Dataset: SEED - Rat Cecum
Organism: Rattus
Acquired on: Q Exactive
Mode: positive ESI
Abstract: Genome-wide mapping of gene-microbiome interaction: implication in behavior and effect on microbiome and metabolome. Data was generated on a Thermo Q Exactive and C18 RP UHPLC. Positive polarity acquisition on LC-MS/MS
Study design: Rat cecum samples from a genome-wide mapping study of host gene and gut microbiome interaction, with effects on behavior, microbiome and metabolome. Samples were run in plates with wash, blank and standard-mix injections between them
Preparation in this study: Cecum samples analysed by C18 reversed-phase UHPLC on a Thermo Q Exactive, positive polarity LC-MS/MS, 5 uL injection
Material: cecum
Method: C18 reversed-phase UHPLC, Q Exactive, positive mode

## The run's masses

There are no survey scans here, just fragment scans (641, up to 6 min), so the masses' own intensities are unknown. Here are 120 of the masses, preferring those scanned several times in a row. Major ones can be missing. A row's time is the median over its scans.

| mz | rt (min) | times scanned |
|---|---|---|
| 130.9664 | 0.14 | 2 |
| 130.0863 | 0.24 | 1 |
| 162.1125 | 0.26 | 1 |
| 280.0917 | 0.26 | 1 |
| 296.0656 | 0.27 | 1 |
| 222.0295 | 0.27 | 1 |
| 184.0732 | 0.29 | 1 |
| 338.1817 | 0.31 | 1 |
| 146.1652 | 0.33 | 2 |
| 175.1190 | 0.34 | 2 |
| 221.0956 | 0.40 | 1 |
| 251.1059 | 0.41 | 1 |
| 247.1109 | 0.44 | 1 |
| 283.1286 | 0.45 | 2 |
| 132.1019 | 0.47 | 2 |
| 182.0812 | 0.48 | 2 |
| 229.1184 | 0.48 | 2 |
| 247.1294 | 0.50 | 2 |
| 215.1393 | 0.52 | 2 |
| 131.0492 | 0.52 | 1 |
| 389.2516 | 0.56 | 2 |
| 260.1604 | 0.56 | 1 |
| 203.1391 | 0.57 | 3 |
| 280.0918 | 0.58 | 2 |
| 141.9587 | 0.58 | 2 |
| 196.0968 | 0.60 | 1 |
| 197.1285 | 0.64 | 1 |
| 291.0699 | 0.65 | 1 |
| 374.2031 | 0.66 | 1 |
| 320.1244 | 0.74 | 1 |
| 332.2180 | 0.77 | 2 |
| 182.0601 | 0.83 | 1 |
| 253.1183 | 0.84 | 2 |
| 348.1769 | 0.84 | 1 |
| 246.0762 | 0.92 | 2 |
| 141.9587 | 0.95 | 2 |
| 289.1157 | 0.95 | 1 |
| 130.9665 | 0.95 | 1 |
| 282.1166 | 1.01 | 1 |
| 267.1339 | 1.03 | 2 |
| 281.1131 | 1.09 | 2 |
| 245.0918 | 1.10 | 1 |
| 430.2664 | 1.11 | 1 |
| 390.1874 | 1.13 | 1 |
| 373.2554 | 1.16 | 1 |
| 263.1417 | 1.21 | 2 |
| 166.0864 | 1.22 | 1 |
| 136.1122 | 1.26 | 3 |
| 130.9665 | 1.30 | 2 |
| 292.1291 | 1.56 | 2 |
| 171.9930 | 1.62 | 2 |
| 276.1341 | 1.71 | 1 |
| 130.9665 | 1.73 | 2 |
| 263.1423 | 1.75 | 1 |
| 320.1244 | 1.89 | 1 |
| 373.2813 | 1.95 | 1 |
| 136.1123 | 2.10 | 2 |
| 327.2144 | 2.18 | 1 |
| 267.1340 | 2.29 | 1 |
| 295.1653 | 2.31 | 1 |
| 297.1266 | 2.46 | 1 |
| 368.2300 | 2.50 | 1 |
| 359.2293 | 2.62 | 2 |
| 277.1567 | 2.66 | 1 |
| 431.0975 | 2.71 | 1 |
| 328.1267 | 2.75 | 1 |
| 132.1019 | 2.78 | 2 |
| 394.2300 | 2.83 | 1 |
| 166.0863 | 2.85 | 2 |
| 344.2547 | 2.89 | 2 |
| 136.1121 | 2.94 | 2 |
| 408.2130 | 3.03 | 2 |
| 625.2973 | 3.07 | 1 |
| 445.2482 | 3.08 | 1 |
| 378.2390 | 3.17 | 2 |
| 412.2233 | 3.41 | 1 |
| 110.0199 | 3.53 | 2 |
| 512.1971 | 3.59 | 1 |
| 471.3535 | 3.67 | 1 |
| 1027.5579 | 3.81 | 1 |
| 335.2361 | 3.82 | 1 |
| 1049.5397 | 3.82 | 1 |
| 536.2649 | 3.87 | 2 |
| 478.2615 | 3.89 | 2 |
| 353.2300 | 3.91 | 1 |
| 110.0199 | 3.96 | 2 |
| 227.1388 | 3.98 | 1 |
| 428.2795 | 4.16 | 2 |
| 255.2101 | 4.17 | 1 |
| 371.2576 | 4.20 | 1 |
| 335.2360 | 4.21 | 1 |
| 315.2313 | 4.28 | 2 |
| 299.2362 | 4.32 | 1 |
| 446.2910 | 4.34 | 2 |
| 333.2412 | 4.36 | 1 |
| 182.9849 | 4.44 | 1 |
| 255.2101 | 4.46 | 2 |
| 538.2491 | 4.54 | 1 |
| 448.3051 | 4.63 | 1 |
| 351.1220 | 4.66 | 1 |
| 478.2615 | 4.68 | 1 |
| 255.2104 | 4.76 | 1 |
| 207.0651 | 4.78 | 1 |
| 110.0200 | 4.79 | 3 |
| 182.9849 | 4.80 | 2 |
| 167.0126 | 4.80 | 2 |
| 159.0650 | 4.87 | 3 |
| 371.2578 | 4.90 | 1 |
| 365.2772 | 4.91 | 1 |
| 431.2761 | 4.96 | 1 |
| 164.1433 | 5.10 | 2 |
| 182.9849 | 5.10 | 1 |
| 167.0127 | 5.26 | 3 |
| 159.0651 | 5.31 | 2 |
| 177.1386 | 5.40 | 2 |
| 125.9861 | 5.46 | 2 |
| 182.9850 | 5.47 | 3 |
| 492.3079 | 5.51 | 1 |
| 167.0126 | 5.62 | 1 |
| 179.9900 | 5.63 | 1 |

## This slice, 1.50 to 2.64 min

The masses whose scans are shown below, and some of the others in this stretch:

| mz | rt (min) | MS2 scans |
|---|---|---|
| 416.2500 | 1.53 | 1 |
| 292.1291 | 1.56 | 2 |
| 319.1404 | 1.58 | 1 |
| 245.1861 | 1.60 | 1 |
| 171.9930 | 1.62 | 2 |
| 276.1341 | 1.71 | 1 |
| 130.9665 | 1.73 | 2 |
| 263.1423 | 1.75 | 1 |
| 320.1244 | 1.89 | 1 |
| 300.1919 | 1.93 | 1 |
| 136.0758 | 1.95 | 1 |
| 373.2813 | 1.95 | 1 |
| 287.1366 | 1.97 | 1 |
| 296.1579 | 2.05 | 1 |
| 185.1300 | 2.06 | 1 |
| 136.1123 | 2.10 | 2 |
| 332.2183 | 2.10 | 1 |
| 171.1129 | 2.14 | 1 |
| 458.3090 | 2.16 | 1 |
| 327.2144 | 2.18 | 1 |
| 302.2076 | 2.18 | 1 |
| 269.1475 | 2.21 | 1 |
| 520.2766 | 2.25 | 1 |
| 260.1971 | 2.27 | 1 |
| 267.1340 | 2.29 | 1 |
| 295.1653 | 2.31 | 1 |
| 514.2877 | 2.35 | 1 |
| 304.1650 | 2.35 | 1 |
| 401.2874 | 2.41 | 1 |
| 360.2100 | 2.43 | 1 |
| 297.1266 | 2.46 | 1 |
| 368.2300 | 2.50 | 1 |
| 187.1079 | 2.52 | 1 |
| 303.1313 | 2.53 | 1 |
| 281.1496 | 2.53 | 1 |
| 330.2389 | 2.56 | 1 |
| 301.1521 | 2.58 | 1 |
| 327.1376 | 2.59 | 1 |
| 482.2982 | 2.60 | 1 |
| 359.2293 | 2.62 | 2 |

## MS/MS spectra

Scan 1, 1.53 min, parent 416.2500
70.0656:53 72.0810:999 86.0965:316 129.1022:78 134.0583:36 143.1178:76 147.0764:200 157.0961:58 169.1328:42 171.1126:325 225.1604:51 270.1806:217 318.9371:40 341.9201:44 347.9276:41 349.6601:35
Likely formula C18H33N5O6 ([M+H]+, ion C18H34N5O6+).
Annotated peaks: 70.0656: C4H8N+; 72.0810: C4H10N+; 86.0965: C5H12N+; 129.1022: C6H13N2O+; 143.1178: C7H15N2O+; 147.0764: C5H11N2O3+; 169.1328: C9H17N2O+; 171.1126: C8H15N2O2+; 225.1604: C12H21N2O2+ (C6H13N3O4 lost); 270.1806: C13H24N3O3+ (C5H10N2O3 lost)

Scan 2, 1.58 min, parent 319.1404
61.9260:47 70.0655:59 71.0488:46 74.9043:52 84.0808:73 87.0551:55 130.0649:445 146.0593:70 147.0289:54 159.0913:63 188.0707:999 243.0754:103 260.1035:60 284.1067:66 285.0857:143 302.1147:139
[M+H]+ of C15H18N4O4; probably Asn-Trp, NC(=O)CC(N)C(=O)NC(Cc1c[nH]c2ccccc12)C(=O)O or a near isomer. Class: Carboxylic acids and derivatives.
Annotated peaks: 70.0655: C4H8N+; 71.0488: C4H7O+; 84.0808: C5H10N+; 87.0551: C3H7N2O+; 130.0649: C9H8N+ (C6H11N3O4 lost); 146.0593: C9H8NO+ (C6H11N3O3 lost); 159.0913: C10H11N2+ (C5H8N2O4 lost); 188.0707: C11H10NO2+ (C4H9N3O2 lost); 243.0754: C13H11N2O3+ (C2H8N2O lost); 260.1035: C13H14N3O3+ (C2H5NO lost); 302.1147: C15H16N3O4+ (NH3 lost)

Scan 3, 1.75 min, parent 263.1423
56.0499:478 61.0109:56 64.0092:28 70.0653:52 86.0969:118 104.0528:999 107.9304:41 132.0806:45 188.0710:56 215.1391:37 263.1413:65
Likely formula C11H22N2O3S ([M+H]+, ion C11H23N2O3S+). Class: Carboxylic acids and derivatives.
Annotated peaks: 56.0499: C3H6N+; 61.0109: C2H5S+; 70.0653: C4H8N+ (C7H15NO3S lost); 86.0969: C5H12N+ (C6H11NO3S lost); 104.0528: C4H10NS+ (C7H13NO3 lost); 132.0806: C9H10N+; 263.1413: C11H23N2O3S+ (precursor)

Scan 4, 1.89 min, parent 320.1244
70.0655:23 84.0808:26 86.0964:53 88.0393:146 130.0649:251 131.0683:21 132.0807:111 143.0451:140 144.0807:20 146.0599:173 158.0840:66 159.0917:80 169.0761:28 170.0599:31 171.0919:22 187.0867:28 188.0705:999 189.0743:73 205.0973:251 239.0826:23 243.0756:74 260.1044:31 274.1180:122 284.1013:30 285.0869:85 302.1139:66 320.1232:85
[M+H]+ of C15H17N3O5; probably aspartyltryptophan, NC(CC(=O)O)C(=O)NC(Cc1c[nH]c2ccccc12)C(=O)O or a near isomer. Class: Carboxylic acids and derivatives.
Annotated peaks: 86.0964: C5H12N+; 88.0393: C3H6NO2+; 130.0649: C9H8N+ (C6H10N2O5 lost); 132.0807: C9H10N+ (C6H8N2O5 lost); 143.0451: C5H7N2O3+ (C10H11NO2 lost); 146.0599: C9H8NO+ (C6H10N2O4 lost); 159.0917: C10H11N2+ (C5H7NO5 lost); 188.0705: C11H10NO2+ (C4H8N2O3 lost); 205.0973: C11H13N2O2+ (C4H5NO3 lost); 243.0756: C13H11N2O3+ (C2H7NO2 lost); 274.1180: C14H16N3O3+ (CH2O2 lost); 285.0869: C15H13N2O4+ (H2O + NH3 lost); 302.1139: C15H16N3O4+ (H2O lost); 320.1232: C15H18N3O5+ (precursor)

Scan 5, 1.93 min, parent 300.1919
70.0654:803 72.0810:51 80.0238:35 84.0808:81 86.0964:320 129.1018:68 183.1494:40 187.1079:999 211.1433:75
Likely formula C14H25N3O4 ([M+H]+, ion C14H26N3O4+). Class: Carboxylic acids and derivatives.
Candidates for C14H25N3O4 [M+H]+, with the chance of each: Ile-Pro-Ala, CCC(C)C(N)C(=O)N1CCCC1C(=O)NC(C)C(=O)O, p=0.16; Leu-Pro-Ala, CC(C)CC(N)C(=O)N1CCCC1C(=O)NC(C)C(=O)O, p=0.11; none of these, p=0.73
Annotated peaks: 70.0654: C4H8N+; 72.0810: C4H10N+; 84.0808: C5H10N+; 86.0964: C5H12N+; 129.1018: C6H13N2O+ (C8H13NO3 lost); 187.1079: C8H15N2O3+ (C6H11NO lost); 211.1433: C11H19N2O2+ (C3H7NO2 lost)

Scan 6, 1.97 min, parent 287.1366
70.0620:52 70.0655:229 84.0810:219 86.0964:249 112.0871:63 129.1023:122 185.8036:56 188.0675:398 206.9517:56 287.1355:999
Likely formula C14H20N2O3 ([M+Na]+, ion C14H20N2NaO3+). Class: Carboxylic acids and derivatives.
Candidates for C14H20N2O3 [M+Na]+, with the chance of each: Valylphenylalanine, CC(C)C(N)C(=O)NC(Cc1ccccc1)C(=O)O, p=0.17; Phenylalanylvaline, CC(C)C(NC(=O)C(N)Cc1ccccc1)C(=O)O, p=0.09; none of these, p=0.74
Annotated peaks: 70.0655: C4H8N+; 84.0810: C5H10N+; 86.0964: C5H12N+; 129.1023: C6H13N2O+ (C8H7NaO2 lost); 188.0675: C9H11NNaO2+ (C5H9NO lost); 287.1355: C14H20N2NaO3+ (precursor)

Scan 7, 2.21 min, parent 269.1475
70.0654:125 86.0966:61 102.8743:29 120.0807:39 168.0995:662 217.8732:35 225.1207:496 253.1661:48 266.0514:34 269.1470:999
Likely formula C11H22N2O4 ([M+Na]+, ion C11H22N2NaO4+). Class: Carboxylic acids and derivatives.
Annotated peaks: 70.0654: C4H8N+ (C7H14NNaO4 lost); 86.0966: C5H12N+ (C6H10NNaO4 lost); 120.0807: C8H10N+; 168.0995: C7H15NNaO2+ (C4H7NO2 lost); 225.1207: C9H18N2NaO3+ (C2H4O lost); 269.1470: C11H22N2NaO4+ (precursor)

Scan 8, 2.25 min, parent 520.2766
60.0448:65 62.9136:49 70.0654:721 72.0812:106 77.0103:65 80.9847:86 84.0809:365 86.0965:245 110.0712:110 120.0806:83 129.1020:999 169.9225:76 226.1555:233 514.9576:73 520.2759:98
Tentative composition C25H38N5O7+. The call may need more than this one scan.
Annotated peaks: 60.0448: C2H6NO+; 70.0654: C4H8N+; 72.0812: C4H10N+; 84.0809: C5H10N+; 86.0965: C5H12N+; 110.0712: C5H8N3+; 120.0806: C8H10N+; 129.1020: C6H13N2O+; 226.1555: C11H20N3O2+; 520.2759: C25H38N5O7+ (precursor)

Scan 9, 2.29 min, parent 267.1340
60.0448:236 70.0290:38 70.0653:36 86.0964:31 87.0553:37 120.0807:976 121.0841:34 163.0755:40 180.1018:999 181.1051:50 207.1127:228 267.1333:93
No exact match. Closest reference: Ser-phe, NC(CO)C(=O)NC(Cc1ccccc1)C(=O)O ([M+H]+ 253.1183), shifted by +14.0157 (+CH2). Formula C13H18N2O4, [M+H]+. Most simply one more CH2 (methylated form or homolog), position undetermined. The link is tentative.
Annotated peaks: 60.0448: C2H6NO+; 70.0653: C4H8N+ (C9H11NO4 lost); 86.0964: C5H12N+ (C8H7NO4 lost); 87.0553: C3H7N2O+ (C10H12O3 lost); 120.0807: C8H10N+ (C5H9NO4 lost); 163.0755: C10H11O2+ (C3H8N2O2 lost); 180.1018: C10H14NO2+ (C3H5NO2 lost); 207.1127: C11H15N2O2+ (C2H4O2 lost); 267.1333: C13H19N2O4+ (precursor)

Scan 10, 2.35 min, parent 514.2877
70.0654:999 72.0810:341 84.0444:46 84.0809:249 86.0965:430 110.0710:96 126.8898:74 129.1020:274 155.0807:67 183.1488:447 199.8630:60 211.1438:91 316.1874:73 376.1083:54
Likely formula C23H39N5O8 ([M+H]+, ion C23H40N5O8+). Class: Polypeptides.
Candidates for C23H39N5O8 [M+H]+, with the chance of each: CCC(C)C(NC(=O)C1CCCN1C(=O)CNC(=O)C(N)C(C)C)C(=O)NC(CCC(=O)O)C(=O)O (in silico), p=0.18; none of these, p=0.82
Annotated peaks: 70.0654: C4H8N+; 72.0810: C4H10N+; 84.0444: C4H6NO+; 84.0809: C5H10N+; 86.0965: C5H12N+; 110.0710: C5H8N3+; 129.1020: C6H13N2O+; 155.0807: C7H11N2O2+; 183.1488: C10H19N2O+; 211.1438: C11H19N2O2+; 316.1874: C14H26N3O5+ (C9H14N2O3 lost)

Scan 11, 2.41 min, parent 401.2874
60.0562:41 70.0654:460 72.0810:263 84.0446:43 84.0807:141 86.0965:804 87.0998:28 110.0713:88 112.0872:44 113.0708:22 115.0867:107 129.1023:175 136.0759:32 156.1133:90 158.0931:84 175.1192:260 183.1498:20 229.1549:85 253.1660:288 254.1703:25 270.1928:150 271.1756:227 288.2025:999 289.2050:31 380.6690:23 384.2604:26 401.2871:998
Tentatively Ile-Arg-Leu, CCC(C)C(N)C(=O)NC(CCCN=C(N)N)C(=O)NC(CC(C)C)C(=O)O or a related isomer (C18H36N6O4, [M+H]+). Class: Polypeptides.
Annotated peaks: 70.0654: C4H8N+; 72.0810: C4H10N+; 84.0446: C4H6NO+; 84.0807: C5H10N+; 86.0965: C5H12N+; 110.0713: C5H8N3+; 112.0872: C5H10N3+; 115.0867: C5H11N2O+; 129.1023: C6H13N2O+; 156.1133: C7H14N3O+; 158.0931: C6H12N3O2+; 175.1192: C6H15N4O2+; 229.1549: C11H21N2O3+ (C7H16N4O lost); 253.1660: C12H21N4O2+ (C6H16N2O2 lost); 270.1928: C12H24N5O2+ (C6H13NO2 lost); 271.1756: C12H23N4O3+ (C6H14N2O lost); 288.2025: C12H26N5O3+ (C6H11NO lost); 401.2871: C18H37N6O4+ (precursor)

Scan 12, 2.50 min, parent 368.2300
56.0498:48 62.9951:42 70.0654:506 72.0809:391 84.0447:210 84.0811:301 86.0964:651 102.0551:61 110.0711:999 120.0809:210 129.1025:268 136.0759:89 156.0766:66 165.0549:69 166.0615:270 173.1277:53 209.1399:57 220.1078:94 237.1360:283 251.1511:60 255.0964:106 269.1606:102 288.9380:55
Tentatively CC(C)CC(N)C(=O)NC(Cc1cnc[nH]1)C(=O)NC(C(=O)O)C(C)C or a related isomer (C17H29N5O4, [M+H]+).
Annotated peaks: 56.0498: C3H6N+; 70.0654: C4H8N+; 72.0809: C4H10N+; 84.0447: C4H6NO+; 84.0811: C5H10N+; 86.0964: C5H12N+; 102.0551: C4H8NO2+; 110.0711: C5H8N3+; 120.0809: C8H10N+; 129.1025: C6H13N2O+; 136.0759: C8H10NO+; 156.0766: C6H10N3O2+; 165.0549: C9H9O3+; 166.0615: C7H8N3O2+; 173.1277: C8H17N2O2+ (C9H13N3O2 lost); 209.1399: C10H17N4O+ (C7H13NO3 lost); 220.1078: C11H14N3O2+ (C6H16N2O2 lost); 237.1360: C13H19NO3+•; 251.1511: C12H19N4O2+ (C5H11NO2 lost); 255.0964: C9H13N5O4+•; 269.1606: C12H21N4O3+ (C5H9NO lost)

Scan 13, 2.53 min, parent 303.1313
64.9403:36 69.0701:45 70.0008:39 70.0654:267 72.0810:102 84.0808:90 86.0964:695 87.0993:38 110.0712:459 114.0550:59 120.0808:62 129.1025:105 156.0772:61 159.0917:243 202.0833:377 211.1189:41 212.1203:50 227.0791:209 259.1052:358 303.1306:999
Likely formula C14H20N2O4 ([M+Na]+, ion C14H20N2NaO4+).
Candidates for C14H20N2O4 [M+Na]+, with the chance of each: COC(=O)C(Cc1ccccc1)NC(=O)C(N)C(C)O (in silico), p=0.17; none of these, p=0.83
Annotated peaks: 69.0701: C5H9+; 70.0654: C4H8N+; 72.0810: C4H10N+; 84.0808: C5H10N+; 86.0964: C5H12N+; 114.0550: C5H8NO2+ (C9H12NNaO2 lost); 120.0808: C8H10N+ (C6H10NNaO4 lost); 129.1025: C6H13N2O+ (C8H7NaO3 lost); 159.0917: C10H11N2+ (C4H9NaO4 lost); 202.0833: C10H13NNaO2+ (C4H7NO2 lost); 227.0791: C11H12N2NaO2+ (C3H8O2 lost); 259.1052: C12H16N2NaO3+ (C2H4O lost); 303.1306: C14H20N2NaO4+ (precursor)

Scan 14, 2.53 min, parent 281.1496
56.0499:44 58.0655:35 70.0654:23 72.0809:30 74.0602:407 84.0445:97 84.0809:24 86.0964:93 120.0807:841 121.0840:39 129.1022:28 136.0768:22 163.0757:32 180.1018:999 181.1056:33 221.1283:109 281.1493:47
Appears at about the same time as scan 13, and together they fit one molecule, C14H20N2O4, as [M+Na]+ there and [M+H]+ here. So this ion is probably C14H21N2O4+.
Annotated peaks: 56.0499: C3H6N+; 58.0655: C3H8N+; 70.0654: C4H8N+; 72.0809: C4H10N+; 74.0602: C3H8NO+; 84.0445: C4H6NO+ (C10H15NO3 lost); 84.0809: C5H10N+ (C9H11NO4 lost); 86.0964: C5H12N+ (C9H9NO4 lost); 120.0807: C8H10N+ (C6H11NO4 lost); 129.1022: C6H13N2O+ (C8H8O3 lost); 163.0757: C10H11O2+ (C4H10N2O2 lost); 180.1018: C10H14NO2+ (C4H7NO2 lost); 221.1283: C12H17N2O2+ (C2H4O2 lost); 281.1493: C14H21N2O4+ (precursor)

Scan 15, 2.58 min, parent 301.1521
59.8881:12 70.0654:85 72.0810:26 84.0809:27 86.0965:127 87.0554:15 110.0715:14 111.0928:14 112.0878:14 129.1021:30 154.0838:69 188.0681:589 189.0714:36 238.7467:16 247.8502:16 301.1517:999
Likely formula C15H22N2O3 ([M+Na]+, ion C15H22N2NaO3+). Class: Carboxylic acids and derivatives.
Candidates for C15H22N2O3 [M+Na]+, with the chance of each: H-Leu-Phe-OH, CC(C)CC(N)C(=O)NC(Cc1ccccc1)C(=O)O, p=0.06; H-Ile-Phe, CCC(C)C(N)C(=O)NC(Cc1ccccc1)C(=O)O, p=0.05; Phenylalanylisoleucine, CCC(C)C(NC(=O)C(N)Cc1ccccc1)C(=O)O, p=0.05; H-Phe-Leu-OH, CC(C)CC(NC(=O)C(N)Cc1ccccc1)C(=O)O, p=0.03; none of these, p=0.81
Annotated peaks: 70.0654: C4H8N+; 72.0810: C4H10N+; 84.0809: C5H10N+; 86.0965: C5H12N+; 129.1021: C6H13N2O+ (C9H9NaO2 lost); 154.0838: C6H13NNaO2+ (C9H9NO lost); 188.0681: C9H11NNaO2+ (C6H11NO lost); 301.1517: C15H22N2NaO3+ (precursor)

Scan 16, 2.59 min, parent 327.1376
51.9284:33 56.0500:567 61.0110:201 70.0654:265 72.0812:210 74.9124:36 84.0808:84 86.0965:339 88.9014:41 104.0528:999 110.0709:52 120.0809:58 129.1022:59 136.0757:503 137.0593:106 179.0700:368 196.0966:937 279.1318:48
Likely formula C15H22N2O4S ([M+H]+, ion C15H23N2O4S+). Class: Carboxylic acids and derivatives.
Candidates for C15H22N2O4S [M+H]+, with the chance of each: COC(=O)C(Cc1ccc(O)cc1)NC(=O)C(N)CCSC (in silico), p=0.18; none of these, p=0.82
Annotated peaks: 56.0500: C3H6N+; 61.0110: C2H5S+; 70.0654: C4H8N+; 72.0812: C4H10N+; 84.0808: C5H10N+; 86.0965: C5H12N+; 104.0528: C4H10NS+; 120.0809: C8H10N+; 129.1022: C6H13N2O+ (C9H10O3S lost); 136.0757: C8H10NO+ (C7H13NO3S lost); 137.0593: C8H9O2+ (C7H14N2O2S lost); 179.0700: C10H11O3+ (C5H12N2OS lost); 196.0966: C10H14NO3+ (C5H9NOS lost)

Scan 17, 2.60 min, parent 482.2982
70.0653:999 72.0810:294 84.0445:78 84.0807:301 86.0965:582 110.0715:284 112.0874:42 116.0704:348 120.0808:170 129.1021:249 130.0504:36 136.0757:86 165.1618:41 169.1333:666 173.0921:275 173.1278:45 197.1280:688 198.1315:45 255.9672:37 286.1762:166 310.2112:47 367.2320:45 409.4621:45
Likely formula C23H39N5O6 ([M+H]+, ion C23H40N5O6+).
Candidates for C23H39N5O6 [M+H]+, with the chance of each: CC(NC(=O)C(NC(=O)C1CCCN1C(=O)C1CCCN1C(=O)C(N)C(C)C)C(C)C)C(=O)O (in silico), p=0.17; none of these, p=0.83
Annotated peaks: 70.0653: C4H8N+; 72.0810: C4H10N+; 84.0445: C4H6NO+; 84.0807: C5H10N+; 86.0965: C5H12N+; 110.0715: C5H8N3+; 112.0874: C5H10N3+; 116.0704: C5H10NO2+; 120.0808: C8H10N+; 129.1021: C6H13N2O+; 136.0757: C8H10NO+; 169.1333: C9H17N2O+; 173.0921: C7H13N2O3+; 173.1278: C8H17N2O2+; 197.1280: C10H17N2O2+; 286.1762: C13H24N3O4+ (C10H16N2O2 lost); 310.2112: C16H28N3O3+ (C7H12N2O3 lost); 367.2320: C18H31N4O4+ (C5H9NO2 lost)

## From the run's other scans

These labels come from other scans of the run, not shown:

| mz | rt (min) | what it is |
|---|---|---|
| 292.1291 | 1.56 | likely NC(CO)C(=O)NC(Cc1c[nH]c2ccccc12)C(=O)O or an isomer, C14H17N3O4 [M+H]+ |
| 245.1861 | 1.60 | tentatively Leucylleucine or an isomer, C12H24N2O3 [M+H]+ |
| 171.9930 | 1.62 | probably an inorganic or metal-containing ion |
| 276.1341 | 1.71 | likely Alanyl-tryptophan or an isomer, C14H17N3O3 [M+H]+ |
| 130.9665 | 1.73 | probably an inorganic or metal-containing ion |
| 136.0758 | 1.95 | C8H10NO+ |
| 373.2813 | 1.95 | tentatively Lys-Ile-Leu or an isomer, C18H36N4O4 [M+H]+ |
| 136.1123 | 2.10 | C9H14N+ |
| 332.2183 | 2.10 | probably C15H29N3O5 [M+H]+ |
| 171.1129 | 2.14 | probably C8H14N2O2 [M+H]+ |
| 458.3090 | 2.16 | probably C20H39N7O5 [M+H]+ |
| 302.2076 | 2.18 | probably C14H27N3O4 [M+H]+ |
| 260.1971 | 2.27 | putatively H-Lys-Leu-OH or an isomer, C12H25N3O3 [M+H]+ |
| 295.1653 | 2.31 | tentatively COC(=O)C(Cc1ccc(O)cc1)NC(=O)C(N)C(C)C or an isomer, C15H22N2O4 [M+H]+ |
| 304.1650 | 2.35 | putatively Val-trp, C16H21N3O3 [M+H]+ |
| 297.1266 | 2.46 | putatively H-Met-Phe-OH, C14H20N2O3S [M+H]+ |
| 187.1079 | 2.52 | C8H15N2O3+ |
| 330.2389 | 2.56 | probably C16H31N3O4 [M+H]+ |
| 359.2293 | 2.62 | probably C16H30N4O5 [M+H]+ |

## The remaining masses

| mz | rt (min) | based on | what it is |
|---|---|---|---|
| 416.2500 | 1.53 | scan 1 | probably C18H33N5O6 [M+H]+ |
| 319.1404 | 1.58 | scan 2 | likely Asn-Trp or an isomer, C15H18N4O4 [M+H]+ |
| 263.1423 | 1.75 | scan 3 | probably C11H22N2O3S [M+H]+ |
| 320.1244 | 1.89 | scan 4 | likely aspartyltryptophan or an isomer, C15H17N3O5 [M+H]+ |
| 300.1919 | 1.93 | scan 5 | probably C14H25N3O4 [M+H]+ |
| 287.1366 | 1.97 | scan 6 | probably C14H20N2O3 [M+Na]+ |
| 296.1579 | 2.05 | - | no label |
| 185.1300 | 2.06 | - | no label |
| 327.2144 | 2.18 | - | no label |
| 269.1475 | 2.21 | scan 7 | probably C11H22N2O4 [M+Na]+ |
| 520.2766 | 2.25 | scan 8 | tentatively C25H38N5O7+ |
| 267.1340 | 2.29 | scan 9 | probably C13H18N2O4 [M+H]+ |
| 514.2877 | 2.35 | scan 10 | probably C23H39N5O8 [M+H]+ |
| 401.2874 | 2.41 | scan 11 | tentatively Ile-Arg-Leu or an isomer, C18H36N6O4 [M+H]+ |
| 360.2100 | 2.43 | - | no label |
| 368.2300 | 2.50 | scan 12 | tentatively CC(C)CC(N)C(=O)NC(Cc1cnc[nH]1)C(=O)NC(C(=O)O)C(C)C or an isomer, C17H29N5O4 [M+H]+ |
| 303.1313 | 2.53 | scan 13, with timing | probably [M+Na]+ of the molecule that gives 281.1496 (C14H20N2O4) |
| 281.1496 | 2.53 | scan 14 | probably C14H20N2O4 [M+H]+ |
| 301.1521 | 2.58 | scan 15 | probably C15H22N2O3 [M+Na]+ |
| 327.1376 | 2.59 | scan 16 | probably C15H22N2O4S [M+H]+ |
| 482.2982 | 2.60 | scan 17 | probably C23H39N5O6 [M+H]+ |

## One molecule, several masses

- At 2.53 min, 2 masses probably come from one molecule, C14H20N2O4: 281.1496 [M+H]+ and 303.1313 [M+Na]+.